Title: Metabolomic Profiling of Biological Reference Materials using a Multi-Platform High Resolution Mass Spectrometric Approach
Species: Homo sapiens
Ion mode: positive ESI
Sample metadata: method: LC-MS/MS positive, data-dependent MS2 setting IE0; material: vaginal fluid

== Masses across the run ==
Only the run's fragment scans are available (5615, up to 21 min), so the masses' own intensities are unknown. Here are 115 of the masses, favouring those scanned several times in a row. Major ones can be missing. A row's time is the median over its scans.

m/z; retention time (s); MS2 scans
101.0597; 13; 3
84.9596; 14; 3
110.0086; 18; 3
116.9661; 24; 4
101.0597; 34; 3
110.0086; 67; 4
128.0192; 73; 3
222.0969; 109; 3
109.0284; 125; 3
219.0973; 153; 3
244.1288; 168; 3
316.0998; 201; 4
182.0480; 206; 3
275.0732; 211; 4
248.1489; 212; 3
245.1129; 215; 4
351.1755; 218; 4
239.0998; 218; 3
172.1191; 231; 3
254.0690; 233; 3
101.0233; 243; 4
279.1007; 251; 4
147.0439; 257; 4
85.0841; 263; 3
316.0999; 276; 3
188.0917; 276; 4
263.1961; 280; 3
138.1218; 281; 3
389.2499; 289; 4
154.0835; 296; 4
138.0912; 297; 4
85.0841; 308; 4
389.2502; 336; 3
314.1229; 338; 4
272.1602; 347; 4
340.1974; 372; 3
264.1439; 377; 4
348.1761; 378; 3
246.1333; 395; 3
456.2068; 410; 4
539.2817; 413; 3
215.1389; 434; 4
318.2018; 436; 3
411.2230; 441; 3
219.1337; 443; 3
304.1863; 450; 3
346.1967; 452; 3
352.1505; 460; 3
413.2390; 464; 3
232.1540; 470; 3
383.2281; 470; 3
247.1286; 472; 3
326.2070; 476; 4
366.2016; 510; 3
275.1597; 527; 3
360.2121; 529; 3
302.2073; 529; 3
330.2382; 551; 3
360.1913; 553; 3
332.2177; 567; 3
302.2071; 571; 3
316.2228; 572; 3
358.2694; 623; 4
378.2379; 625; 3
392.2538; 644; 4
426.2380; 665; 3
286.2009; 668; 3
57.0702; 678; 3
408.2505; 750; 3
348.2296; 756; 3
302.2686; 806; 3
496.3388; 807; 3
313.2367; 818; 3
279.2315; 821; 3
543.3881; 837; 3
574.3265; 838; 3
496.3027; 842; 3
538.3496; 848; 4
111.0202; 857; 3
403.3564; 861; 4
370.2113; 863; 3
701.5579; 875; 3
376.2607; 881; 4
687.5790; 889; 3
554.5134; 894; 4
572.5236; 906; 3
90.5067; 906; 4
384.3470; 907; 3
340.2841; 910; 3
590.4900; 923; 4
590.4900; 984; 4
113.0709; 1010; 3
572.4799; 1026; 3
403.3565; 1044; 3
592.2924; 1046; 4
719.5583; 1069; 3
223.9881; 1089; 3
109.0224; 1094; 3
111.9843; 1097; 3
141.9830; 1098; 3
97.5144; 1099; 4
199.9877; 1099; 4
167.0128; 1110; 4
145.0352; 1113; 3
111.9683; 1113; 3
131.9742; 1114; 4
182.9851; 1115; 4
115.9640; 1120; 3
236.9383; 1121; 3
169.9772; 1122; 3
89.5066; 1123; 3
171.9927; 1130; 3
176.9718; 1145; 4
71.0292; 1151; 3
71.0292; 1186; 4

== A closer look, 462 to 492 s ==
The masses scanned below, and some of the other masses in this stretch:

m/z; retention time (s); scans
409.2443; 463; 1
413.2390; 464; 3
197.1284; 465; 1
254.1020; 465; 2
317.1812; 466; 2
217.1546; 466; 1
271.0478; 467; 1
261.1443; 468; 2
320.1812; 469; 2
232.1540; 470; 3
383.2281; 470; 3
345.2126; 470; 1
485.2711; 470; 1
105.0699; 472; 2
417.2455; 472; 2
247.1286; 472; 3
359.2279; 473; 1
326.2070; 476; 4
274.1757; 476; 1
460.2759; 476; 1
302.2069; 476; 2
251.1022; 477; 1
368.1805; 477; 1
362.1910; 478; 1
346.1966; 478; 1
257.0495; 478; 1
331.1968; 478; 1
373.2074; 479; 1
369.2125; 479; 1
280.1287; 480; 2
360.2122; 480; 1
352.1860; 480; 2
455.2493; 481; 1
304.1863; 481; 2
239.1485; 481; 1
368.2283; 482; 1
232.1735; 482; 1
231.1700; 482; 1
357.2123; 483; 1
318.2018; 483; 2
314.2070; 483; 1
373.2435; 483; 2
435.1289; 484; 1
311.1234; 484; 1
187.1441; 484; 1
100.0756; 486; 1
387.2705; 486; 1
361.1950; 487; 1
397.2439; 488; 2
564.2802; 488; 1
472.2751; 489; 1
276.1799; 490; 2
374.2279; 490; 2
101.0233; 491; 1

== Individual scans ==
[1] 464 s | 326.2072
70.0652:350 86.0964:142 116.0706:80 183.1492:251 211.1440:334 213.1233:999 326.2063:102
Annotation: Tentatively Ile-Pro-Pro, CCC(C)C(N)C(=O)N1CCCC1C(=O)N1CCCC1C(=O)O or a related isomer (C16H27N3O4, [M+H]+). Class: Polypeptides.
Peak assignments:
70.0652 = C4H8N+
86.0964 = C5H12N+
116.0706 = C5H10NO2+
183.1492 = C10H19N2O+
211.1440 = C11H19N2O2+
213.1233 = C10H17N2O3+
326.2063 = C16H28N3O4+ precursor

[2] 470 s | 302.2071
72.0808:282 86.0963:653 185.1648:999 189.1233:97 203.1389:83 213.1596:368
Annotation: Tentatively Ile-Val-Ala, CCC(C)C(N)C(=O)NC(C(=O)NC(C)C(=O)O)C(C)C or a related isomer (C14H27N3O4, [M+H]+). Class: Polypeptides.
Structure candidates for C14H27N3O4 [M+H]+, most likely first:
Ile-Val-Ala, CCC(C)C(N)C(=O)NC(C(=O)NC(C)C(=O)O)C(C)C (24%)
Val-Ile-Ala, CCC(C)C(NC(=O)C(N)C(C)C)C(=O)NC(C)C(=O)O (4%)
Leu-Val-Ala, CC(C)CC(N)C(=O)NC(C(=O)NC(C)C(=O)O)C(C)C (3%)
something else (69%)
Peak assignments:
72.0808 = C4H10N+
86.0963 = C5H12N+
185.1648 = C10H21N2O+
189.1233 = C8H17N2O3+
203.1389 = C9H19N2O3+ loss of C5H9NO
213.1596 = C11H21N2O2+ loss of C3H7NO2

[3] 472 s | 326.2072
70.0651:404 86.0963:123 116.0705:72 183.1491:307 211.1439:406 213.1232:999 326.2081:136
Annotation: Tentatively Ile-Pro-Pro, CCC(C)C(N)C(=O)N1CCCC1C(=O)N1CCCC1C(=O)O or a related isomer (C16H27N3O4, [M+H]+). Class: Polypeptides.
Peak assignments:
70.0651 = C4H8N+
86.0963 = C5H12N+
116.0705 = C5H10NO2+
183.1491 = C10H19N2O+
211.1439 = C11H19N2O2+
213.1232 = C10H17N2O3+
326.2081 = C16H28N3O4+ precursor

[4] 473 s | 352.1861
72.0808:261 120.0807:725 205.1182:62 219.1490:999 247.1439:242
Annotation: Tentatively Phe-Val-Ser, CC(C)C(NC(=O)C(N)Cc1ccccc1)C(=O)NC(CO)C(=O)O or a related isomer (C17H25N3O5, [M+H]+). Class: Polypeptides.
Structure candidates for C17H25N3O5 [M+H]+, most likely first:
Phe-Val-Ser, CC(C)C(NC(=O)C(N)Cc1ccccc1)C(=O)NC(CO)C(=O)O (34%)
Phe-Ser-Val, CC(C)C(NC(=O)C(CO)NC(=O)C(N)Cc1ccccc1)C(=O)O (6%)
something else (60%)
Peak assignments:
72.0808 = C4H10N+
120.0807 = C8H10N+
205.1182 = C8H17N2O4+
219.1490 = C13H19N2O+
247.1439 = C14H19N2O2+

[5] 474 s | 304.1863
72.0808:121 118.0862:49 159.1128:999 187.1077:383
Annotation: Tentatively Ser-Val-Val, CC(C)C(NC(=O)C(NC(=O)C(N)CO)C(C)C)C(=O)O or a related isomer (C13H25N3O5, [M+H]+). Class: Polypeptides.
Peak assignments:
72.0808 = C4H10N+
118.0862 = C5H12NO2+
159.1128 = C7H15N2O2+
187.1077 = C8H15N2O3+

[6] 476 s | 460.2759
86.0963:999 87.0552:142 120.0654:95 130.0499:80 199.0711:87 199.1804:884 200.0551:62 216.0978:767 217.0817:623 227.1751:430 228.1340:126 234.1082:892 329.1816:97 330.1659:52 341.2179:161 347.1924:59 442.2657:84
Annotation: Ion C20H38N5O7+, likely [M+H]+ of C20H37N5O7; structure open. Class: Polypeptides.
Peak assignments:
86.0963 = C5H12N+
87.0552 = C3H7N2O+
120.0654 = C4H10NO3+
130.0499 = C5H8NO3+
199.0711 = C8H11N2O4+
199.1804 = C11H23N2O+
200.0551 = C8H10NO5+
216.0978 = C8H14N3O4+
217.0817 = C8H13N2O5+
227.1751 = C12H23N2O2+
228.1340 = C10H18N3O3+
234.1082 = C8H16N3O5+
329.1816 = C14H25N4O5+
330.1659 = C14H24N3O6+
341.2179 = C16H29N4O4+
347.1924 = C14H27N4O6+
442.2657 = C20H36N5O6+ loss of H2O

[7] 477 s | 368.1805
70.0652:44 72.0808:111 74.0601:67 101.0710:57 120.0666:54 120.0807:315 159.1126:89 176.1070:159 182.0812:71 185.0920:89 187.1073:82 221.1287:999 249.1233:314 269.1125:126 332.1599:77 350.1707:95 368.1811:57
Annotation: Tentatively Thr-Thr-Phe, CC(O)C(N)C(=O)NC(C(=O)NC(Cc1ccccc1)C(=O)O)C(C)O or a related isomer (C17H25N3O6, [M+H]+).
Peak assignments:
70.0652 = C4H8N+
72.0808 = C4H10N+
74.0601 = C3H8NO+
101.0710 = C4H9N2O+
120.0807 = C8H10N+
159.1126 = C7H15N2O2+
176.1070 = C11H14NO+
182.0812 = C9H12NO3+
185.0920 = C8H13N2O3+
187.1073 = C8H15N2O3+
221.1287 = C12H17N2O2+
249.1233 = C13H17N2O3+
269.1125 = C12H17N2O5+ loss of C5H9NO
332.1599 = C17H22N3O4+ loss of 2 H2O
350.1707 = C17H24N3O5+ loss of H2O
368.1811 = C17H26N3O6+ precursor

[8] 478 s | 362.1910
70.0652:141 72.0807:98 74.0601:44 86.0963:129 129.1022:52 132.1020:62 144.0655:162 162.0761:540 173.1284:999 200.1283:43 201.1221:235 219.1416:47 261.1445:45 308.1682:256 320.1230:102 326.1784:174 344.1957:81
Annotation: Ion C15H28N3O7+, likely [M+H]+ of C15H27N3O7; structure open.
Peak assignments:
70.0652 = C4H8N+
72.0807 = C4H10N+
74.0601 = C3H8NO+
86.0963 = C5H12N+
129.1022 = C6H13N2O+
132.1020 = C6H14NO2+
144.0655 = C6H10NO3+
162.0761 = C6H12NO4+
173.1284 = C8H17N2O2+
200.1283 = C10H18NO3+
261.1445 = C11H21N2O5+

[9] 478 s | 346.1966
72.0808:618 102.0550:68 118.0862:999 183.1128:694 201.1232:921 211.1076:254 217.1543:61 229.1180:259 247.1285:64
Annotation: Tentatively Glu-Val-Val, CC(C)C(NC(=O)C(NC(=O)C(N)CCC(=O)O)C(C)C)C(=O)O or a related isomer (C15H27N3O6, [M+H]+). Class: Polypeptides.
Peak assignments:
72.0808 = C4H10N+
102.0550 = C4H8NO2+
118.0862 = C5H12NO2+
183.1128 = C9H15N2O2+
201.1232 = C9H17N2O3+
211.1076 = C10H15N2O3+
217.1543 = C10H21N2O3+
229.1180 = C10H17N2O4+
247.1285 = C10H19N2O5+ loss of C5H9NO

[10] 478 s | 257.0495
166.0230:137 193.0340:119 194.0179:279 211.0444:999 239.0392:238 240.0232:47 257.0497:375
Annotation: Precursor loses H2O to 239.0392, CH2O2 to 211.0444, CH2O2 + H2O to 193.0340.

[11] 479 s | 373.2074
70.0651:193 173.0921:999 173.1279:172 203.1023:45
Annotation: Ion C16H29N4O6+, likely [M+H]+ of C16H28N4O6; structure open.
Structure candidates for C16H28N4O6 [M+H]+, most likely first:
CC(C)CC(NC(=O)C(N)CO)C(=O)N1CCCC1C(=O)NCC(=O)O (in silico) (6%)
CC(C)CC(N)C(=O)NC(CO)C(=O)N1CCCC1C(=O)NCC(=O)O (in silico) (4%)
CCC(C)C(NC(=O)C(N)CO)C(=O)N1CCCC1C(=O)NCC(=O)O (in silico) (4%)
something else (86%)
Peak assignments:
70.0651 = C4H8N+
173.0921 = C7H13N2O3+
173.1279 = C8H17N2O2+
203.1023 = C8H15N2O4+

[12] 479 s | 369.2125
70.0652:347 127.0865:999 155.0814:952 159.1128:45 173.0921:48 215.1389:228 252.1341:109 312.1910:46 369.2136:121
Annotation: Ion C17H29N4O5+, likely [M+H]+ of C17H28N4O5; structure open. Class: Polypeptides.
Structure candidates for C17H28N4O5 [M+H]+, most likely first:
CC(C)C(NC(=O)C1CCCN1C(=O)C1CCCN1C(=O)CN)C(=O)O (in silico) (22%)
something else (78%)
Peak assignments:
70.0652 = C4H8N+
127.0865 = C6H11N2O+
155.0814 = C7H11N2O2+
159.1128 = C7H15N2O2+
173.0921 = C7H13N2O3+
215.1389 = C10H19N2O3+
252.1341 = C12H18N3O3+
312.1910 = C15H26N3O4+ loss of C2H3NO
369.2136 = C17H29N4O5+ precursor

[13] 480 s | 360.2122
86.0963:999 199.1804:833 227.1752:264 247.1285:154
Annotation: Ion C16H30N3O6+, likely [M+H]+ of C16H29N3O6; structure open.
Structure candidates for C16H29N3O6 [M+H]+, most likely first:
Ile-Ile-Asp, CCC(C)C(N)C(=O)NC(C(=O)NC(CC(=O)O)C(=O)O)C(C)CC (11%)
Ile-Leu-Asp, CCC(C)C(N)C(=O)NC(CC(C)C)C(=O)NC(CC(=O)O)C(=O)O (9%)
Leu-Ile-Asp, CCC(C)C(NC(=O)C(N)CC(C)C)C(=O)NC(CC(=O)O)C(=O)O (8%)
Leu-Leu-Asp, CC(C)CC(N)C(=O)NC(CC(C)C)C(=O)NC(CC(=O)O)C(=O)O (6%)
something else (66%)
Peak assignments:
86.0963 = C5H12N+
199.1804 = C11H23N2O+
227.1752 = C12H23N2O2+
247.1285 = C10H19N2O5+

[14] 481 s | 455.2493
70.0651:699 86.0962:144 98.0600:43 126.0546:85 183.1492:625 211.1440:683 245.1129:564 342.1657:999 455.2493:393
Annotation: Ion C21H35N4O7+, likely [M+H]+ of C21H34N4O7; structure open. Class: Polypeptides.
Structure candidates for C21H34N4O7 [M+H]+, most likely first:
CC(C)CC(N)C(=O)N1CCCC1C(=O)N1CCCC1C(=O)NC(CCC(=O)O)C(=O)O (in silico) (9%)
CCC(C)C(N)C(=O)N1CCCC1C(=O)N1CCCC1C(=O)NC(CCC(=O)O)C(=O)O (in silico) (9%)
something else (82%)
Peak assignments:
70.0651 = C4H8N+
86.0962 = C5H12N+
98.0600 = C5H8NO+
126.0546 = C6H8NO2+
183.1492 = C10H19N2O+
211.1440 = C11H19N2O2+
245.1129 = C10H17N2O5+
342.1657 = C15H24N3O6+
455.2493 = C21H35N4O7+ precursor

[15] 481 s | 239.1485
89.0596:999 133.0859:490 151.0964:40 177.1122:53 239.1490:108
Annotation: Composition C10H23O6+; not identified further. Class: Organooxygen compounds.
Peak assignments:
89.0596 = C4H9O2+
133.0859 = C6H13O3+
151.0964 = C6H15O4+ loss of C4H8O2
177.1122 = C8H17O4+ loss of C2H6O2
239.1490 = C10H23O6+ precursor

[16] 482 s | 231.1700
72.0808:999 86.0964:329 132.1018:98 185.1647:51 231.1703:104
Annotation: Ion C11H23N2O3+, likely [M+H]+ of C11H22N2O3; structure open. Class: Carboxylic acids and derivatives.
Structure candidates for C11H22N2O3 [M+H]+, most likely first:
Valylleucine, CC(C)CC(NC(=O)C(N)C(C)C)C(=O)O (8%)
ValylIsoleucine, CCC(C)C(NC(=O)C(N)C(C)C)C(=O)O (5%)
something else (87%)
Peak assignments:
72.0808 = C4H10N+
86.0964 = C5H12N+
132.1018 = C6H14NO2+ loss of C5H9NO
185.1647 = C10H21N2O+ loss of CH2O2
231.1703 = C11H23N2O3+ precursor

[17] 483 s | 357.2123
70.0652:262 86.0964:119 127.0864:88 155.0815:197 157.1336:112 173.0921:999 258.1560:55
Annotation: Ion C16H29N4O5+, likely [M+H]+ of C16H28N4O5; structure open. Class: Polypeptides.
Structure candidates for C16H28N4O5 [M+H]+, most likely first:
CC(C)CC(NC(=O)C(C)N)C(=O)NCC(=O)N1CCCC1C(=O)O (in silico) (10%)
something else (90%)
Peak assignments:
70.0652 = C4H8N+
86.0964 = C5H12N+
127.0864 = C6H11N2O+
155.0815 = C7H11N2O2+
157.1336 = C8H17N2O+
173.0921 = C7H13N2O3+

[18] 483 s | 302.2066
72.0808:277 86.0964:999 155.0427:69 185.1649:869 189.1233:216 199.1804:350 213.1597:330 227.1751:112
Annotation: Tentatively Ile-Val-Ala, CCC(C)C(N)C(=O)NC(C(=O)NC(C)C(=O)O)C(C)C or a related isomer (C14H27N3O4, [M+H]+).
Structure candidates for C14H27N3O4 [M+H]+, most likely first:
Ile-Val-Ala, CCC(C)C(N)C(=O)NC(C(=O)NC(C)C(=O)O)C(C)C (24%)
Val-Ile-Ala, CCC(C)C(NC(=O)C(N)C(C)C)C(=O)NC(C)C(=O)O (4%)
Leu-Val-Ala, CC(C)CC(N)C(=O)NC(C(=O)NC(C)C(=O)O)C(C)C (3%)
something else (69%)
Peak assignments:
72.0808 = C4H10N+
86.0964 = C5H12N+
185.1649 = C10H21N2O+
189.1233 = C8H17N2O3+
199.1804 = C11H23N2O+
213.1597 = C11H21N2O2+ loss of C3H7NO2
227.1751 = C12H23N2O2+ loss of C2H5NO2

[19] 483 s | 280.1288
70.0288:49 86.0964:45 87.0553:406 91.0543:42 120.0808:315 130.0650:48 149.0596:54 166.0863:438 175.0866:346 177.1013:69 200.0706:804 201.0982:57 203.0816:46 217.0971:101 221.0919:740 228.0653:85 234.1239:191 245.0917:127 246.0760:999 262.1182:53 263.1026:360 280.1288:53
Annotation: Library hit: asparaginyl-phenylalanine; C13H17N3O4; [M+H]+; NC(=O)CC(N)C(=O)NC(Cc1ccccc1)C(=O)O. Class: Carboxylic acids and derivatives.
Peak assignments:
86.0964 = C5H12N+
87.0553 = C3H7N2O+
91.0543 = C7H7+ benzyl/tropylium
120.0808 = C8H10N+ phenylalanine immonium
130.0650 = C9H8N+
149.0596 = C9H9O2+ from *C(Cc1ccccc1)C(=O)O
166.0863 = C9H12NO2+ from *NC(Cc1ccccc1)C(=O)O
175.0866 = C10H11N2O+
177.1013 = C10H13N2O+
200.0706 = C12H10NO2+
203.0816 = C11H11N2O2+ loss of C2H7NO2
217.0971 = C12H13N2O2+ loss of CH5NO2
221.0919 = C11H13N2O3+ from *C(N)C(=O)NC(Cc1ccccc1)C(=O)O
234.1239 = C12H16N3O2+ loss of CH2O2
245.0917 = C13H13N2O3+ loss of H2O + NH3
263.1026 = C13H15N2O4+ loss of NH3
280.1288 = C13H18N3O4+ precursor

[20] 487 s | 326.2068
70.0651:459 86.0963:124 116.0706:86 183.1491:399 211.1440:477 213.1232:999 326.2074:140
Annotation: Tentatively Ile-Pro-Pro, CCC(C)C(N)C(=O)N1CCCC1C(=O)N1CCCC1C(=O)O or a related isomer (C16H27N3O4, [M+H]+). Class: Polypeptides.
Peak assignments:
70.0651 = C4H8N+
86.0963 = C5H12N+
116.0706 = C5H10NO2+
183.1491 = C10H19N2O+
211.1440 = C11H19N2O2+
213.1232 = C10H17N2O3+
326.2074 = C16H28N3O4+ precursor

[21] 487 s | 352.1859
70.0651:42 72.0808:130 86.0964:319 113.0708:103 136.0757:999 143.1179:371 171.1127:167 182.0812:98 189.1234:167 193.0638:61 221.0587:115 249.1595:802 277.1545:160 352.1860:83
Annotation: Tentatively Tyr-Leu-Gly, CC(C)CC(NC(=O)C(N)Cc1ccc(O)cc1)C(=O)NCC(=O)O or a related isomer (C17H25N3O5, [M+H]+).
Structure candidates for C17H25N3O5 [M+H]+, most likely first:
Tyr-Leu-Gly, CC(C)CC(NC(=O)C(N)Cc1ccc(O)cc1)C(=O)NCC(=O)O (40%)
Tyr-Ile-Gly, CCC(C)C(NC(=O)C(N)Cc1ccc(O)cc1)C(=O)NCC(=O)O (11%)
something else (49%)
Peak assignments:
70.0651 = C4H8N+
72.0808 = C4H10N+
86.0964 = C5H12N+
113.0708 = C5H9N2O+
136.0757 = C8H10NO+
143.1179 = C7H15N2O+
171.1127 = C8H15N2O2+
182.0812 = C9H12NO3+
189.1234 = C8H17N2O3+
249.1595 = C14H21N2O2+
277.1545 = C15H21N2O3+ loss of C2H5NO2
352.1860 = C17H26N3O5+ precursor

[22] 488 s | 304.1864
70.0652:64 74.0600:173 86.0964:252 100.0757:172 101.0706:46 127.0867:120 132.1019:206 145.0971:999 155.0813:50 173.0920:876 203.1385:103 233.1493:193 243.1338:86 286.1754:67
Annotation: Ion C13H26N3O5+, likely [M+H]+ of C13H25N3O5; structure open. Class: Polypeptides.
Structure candidates for C13H25N3O5 [M+H]+, most likely first:
Ala-Thr-Leu, CC(C)CC(NC(=O)C(NC(=O)C(C)N)C(C)O)C(=O)O (11%)
Thr-Ala-Leu, CC(C)CC(NC(=O)C(C)NC(=O)C(N)C(C)O)C(=O)O (6%)
Ala-Thr-Ile, CCC(C)C(NC(=O)C(NC(=O)C(C)N)C(C)O)C(=O)O (4%)
something else (79%)
Peak assignments:
70.0652 = C4H8N+
74.0600 = C3H8NO+
86.0964 = C5H12N+
100.0757 = C5H10NO+
101.0706 = C4H9N2O+
127.0867 = C6H11N2O+
132.1019 = C6H14NO2+
145.0971 = C6H13N2O2+
155.0813 = C7H11N2O2+
173.0920 = C7H13N2O3+
203.1385 = C9H19N2O3+
233.1493 = C10H21N2O4+ loss of C3H5NO
243.1338 = C11H19N2O4+ loss of C2H7NO
286.1754 = C13H24N3O4+ loss of H2O

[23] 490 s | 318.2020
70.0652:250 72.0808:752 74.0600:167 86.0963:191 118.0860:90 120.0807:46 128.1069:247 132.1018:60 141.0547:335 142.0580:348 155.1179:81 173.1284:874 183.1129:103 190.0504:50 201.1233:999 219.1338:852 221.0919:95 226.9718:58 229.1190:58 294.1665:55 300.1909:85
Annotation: Ion C14H28N3O5+, likely [M+H]+ of C14H27N3O5; structure open.
Structure candidates for C14H27N3O5 [M+H]+, most likely first:
Val-Thr-Val, CC(C)C(N)C(=O)NC(C(=O)NC(C(=O)O)C(C)C)C(C)O (49%)
something else (51%)
Peak assignments:
70.0652 = C4H8N+
72.0808 = C4H10N+
74.0600 = C3H8NO+
86.0963 = C5H12N+
118.0860 = C5H12NO2+
120.0807 = C8H10N+
128.1069 = C7H14NO+
132.1018 = C6H14NO2+
141.0547 = C7H9O3+
155.1179 = C8H15N2O+
173.1284 = C8H17N2O2+
183.1129 = C9H15N2O2+
201.1233 = C9H17N2O3+
219.1338 = C9H19N2O4+ loss of C5H9NO
229.1190 = C10H17N2O4+ loss of C4H11NO
300.1909 = C14H26N3O4+ loss of H2O

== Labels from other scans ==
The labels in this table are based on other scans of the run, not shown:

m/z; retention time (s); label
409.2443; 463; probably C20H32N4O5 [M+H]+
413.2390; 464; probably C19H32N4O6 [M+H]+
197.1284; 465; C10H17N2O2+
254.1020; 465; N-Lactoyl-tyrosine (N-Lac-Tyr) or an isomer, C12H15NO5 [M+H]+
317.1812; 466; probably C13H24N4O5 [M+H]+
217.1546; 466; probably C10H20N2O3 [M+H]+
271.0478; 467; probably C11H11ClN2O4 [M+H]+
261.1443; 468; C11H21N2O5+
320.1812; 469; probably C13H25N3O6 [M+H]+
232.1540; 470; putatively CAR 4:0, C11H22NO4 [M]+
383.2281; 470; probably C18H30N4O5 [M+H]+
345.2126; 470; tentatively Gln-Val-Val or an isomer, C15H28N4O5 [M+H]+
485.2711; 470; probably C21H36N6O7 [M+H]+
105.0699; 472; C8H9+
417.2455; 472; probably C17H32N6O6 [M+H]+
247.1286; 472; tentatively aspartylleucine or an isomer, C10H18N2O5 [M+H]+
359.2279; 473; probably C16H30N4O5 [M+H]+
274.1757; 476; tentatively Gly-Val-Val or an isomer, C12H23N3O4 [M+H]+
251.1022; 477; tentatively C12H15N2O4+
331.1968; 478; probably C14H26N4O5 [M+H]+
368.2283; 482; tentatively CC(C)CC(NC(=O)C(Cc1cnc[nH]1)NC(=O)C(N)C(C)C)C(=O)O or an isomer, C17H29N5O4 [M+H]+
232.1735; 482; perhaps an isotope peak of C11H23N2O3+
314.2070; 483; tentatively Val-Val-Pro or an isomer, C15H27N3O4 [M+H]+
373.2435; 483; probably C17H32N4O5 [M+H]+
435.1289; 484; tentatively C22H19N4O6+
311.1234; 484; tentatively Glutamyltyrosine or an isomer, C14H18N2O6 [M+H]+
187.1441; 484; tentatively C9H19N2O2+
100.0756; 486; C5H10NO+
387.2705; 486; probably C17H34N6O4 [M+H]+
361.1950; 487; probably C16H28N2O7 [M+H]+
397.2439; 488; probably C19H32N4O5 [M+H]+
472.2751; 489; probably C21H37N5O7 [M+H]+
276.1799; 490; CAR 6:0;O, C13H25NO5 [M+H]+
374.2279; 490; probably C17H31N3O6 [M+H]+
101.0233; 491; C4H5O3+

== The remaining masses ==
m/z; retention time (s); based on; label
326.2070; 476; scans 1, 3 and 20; tentatively Ile-Pro-Pro or an isomer, C16H27N3O4 [M+H]+
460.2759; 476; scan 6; probably C20H37N5O7 [M+H]+
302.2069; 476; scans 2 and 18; tentatively Ile-Val-Ala or an isomer, C14H27N3O4 [M+H]+
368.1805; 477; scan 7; tentatively Thr-Thr-Phe or an isomer, C17H25N3O6 [M+H]+
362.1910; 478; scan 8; probably C15H27N3O7 [M+H]+
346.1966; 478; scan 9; tentatively Glu-Val-Val or an isomer, C15H27N3O6 [M+H]+
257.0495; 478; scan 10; unknown
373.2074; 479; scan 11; probably C16H28N4O6 [M+H]+
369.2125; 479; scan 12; probably C17H28N4O5 [M+H]+
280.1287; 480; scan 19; putatively asparaginyl-phenylalanine, C13H17N3O4 [M+H]+
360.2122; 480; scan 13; probably C16H29N3O6 [M+H]+
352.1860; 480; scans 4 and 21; tentatively Phe-Val-Ser or an isomer, C17H25N3O5 [M+H]+
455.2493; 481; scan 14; probably C21H34N4O7 [M+H]+
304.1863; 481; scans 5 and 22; tentatively Ser-Val-Val or an isomer, C13H25N3O5 [M+H]+
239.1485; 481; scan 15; C10H23O6+
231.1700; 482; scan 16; probably C11H22N2O3 [M+H]+
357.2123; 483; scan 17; probably C16H28N4O5 [M+H]+
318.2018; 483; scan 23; probably C14H27N3O5 [M+H]+
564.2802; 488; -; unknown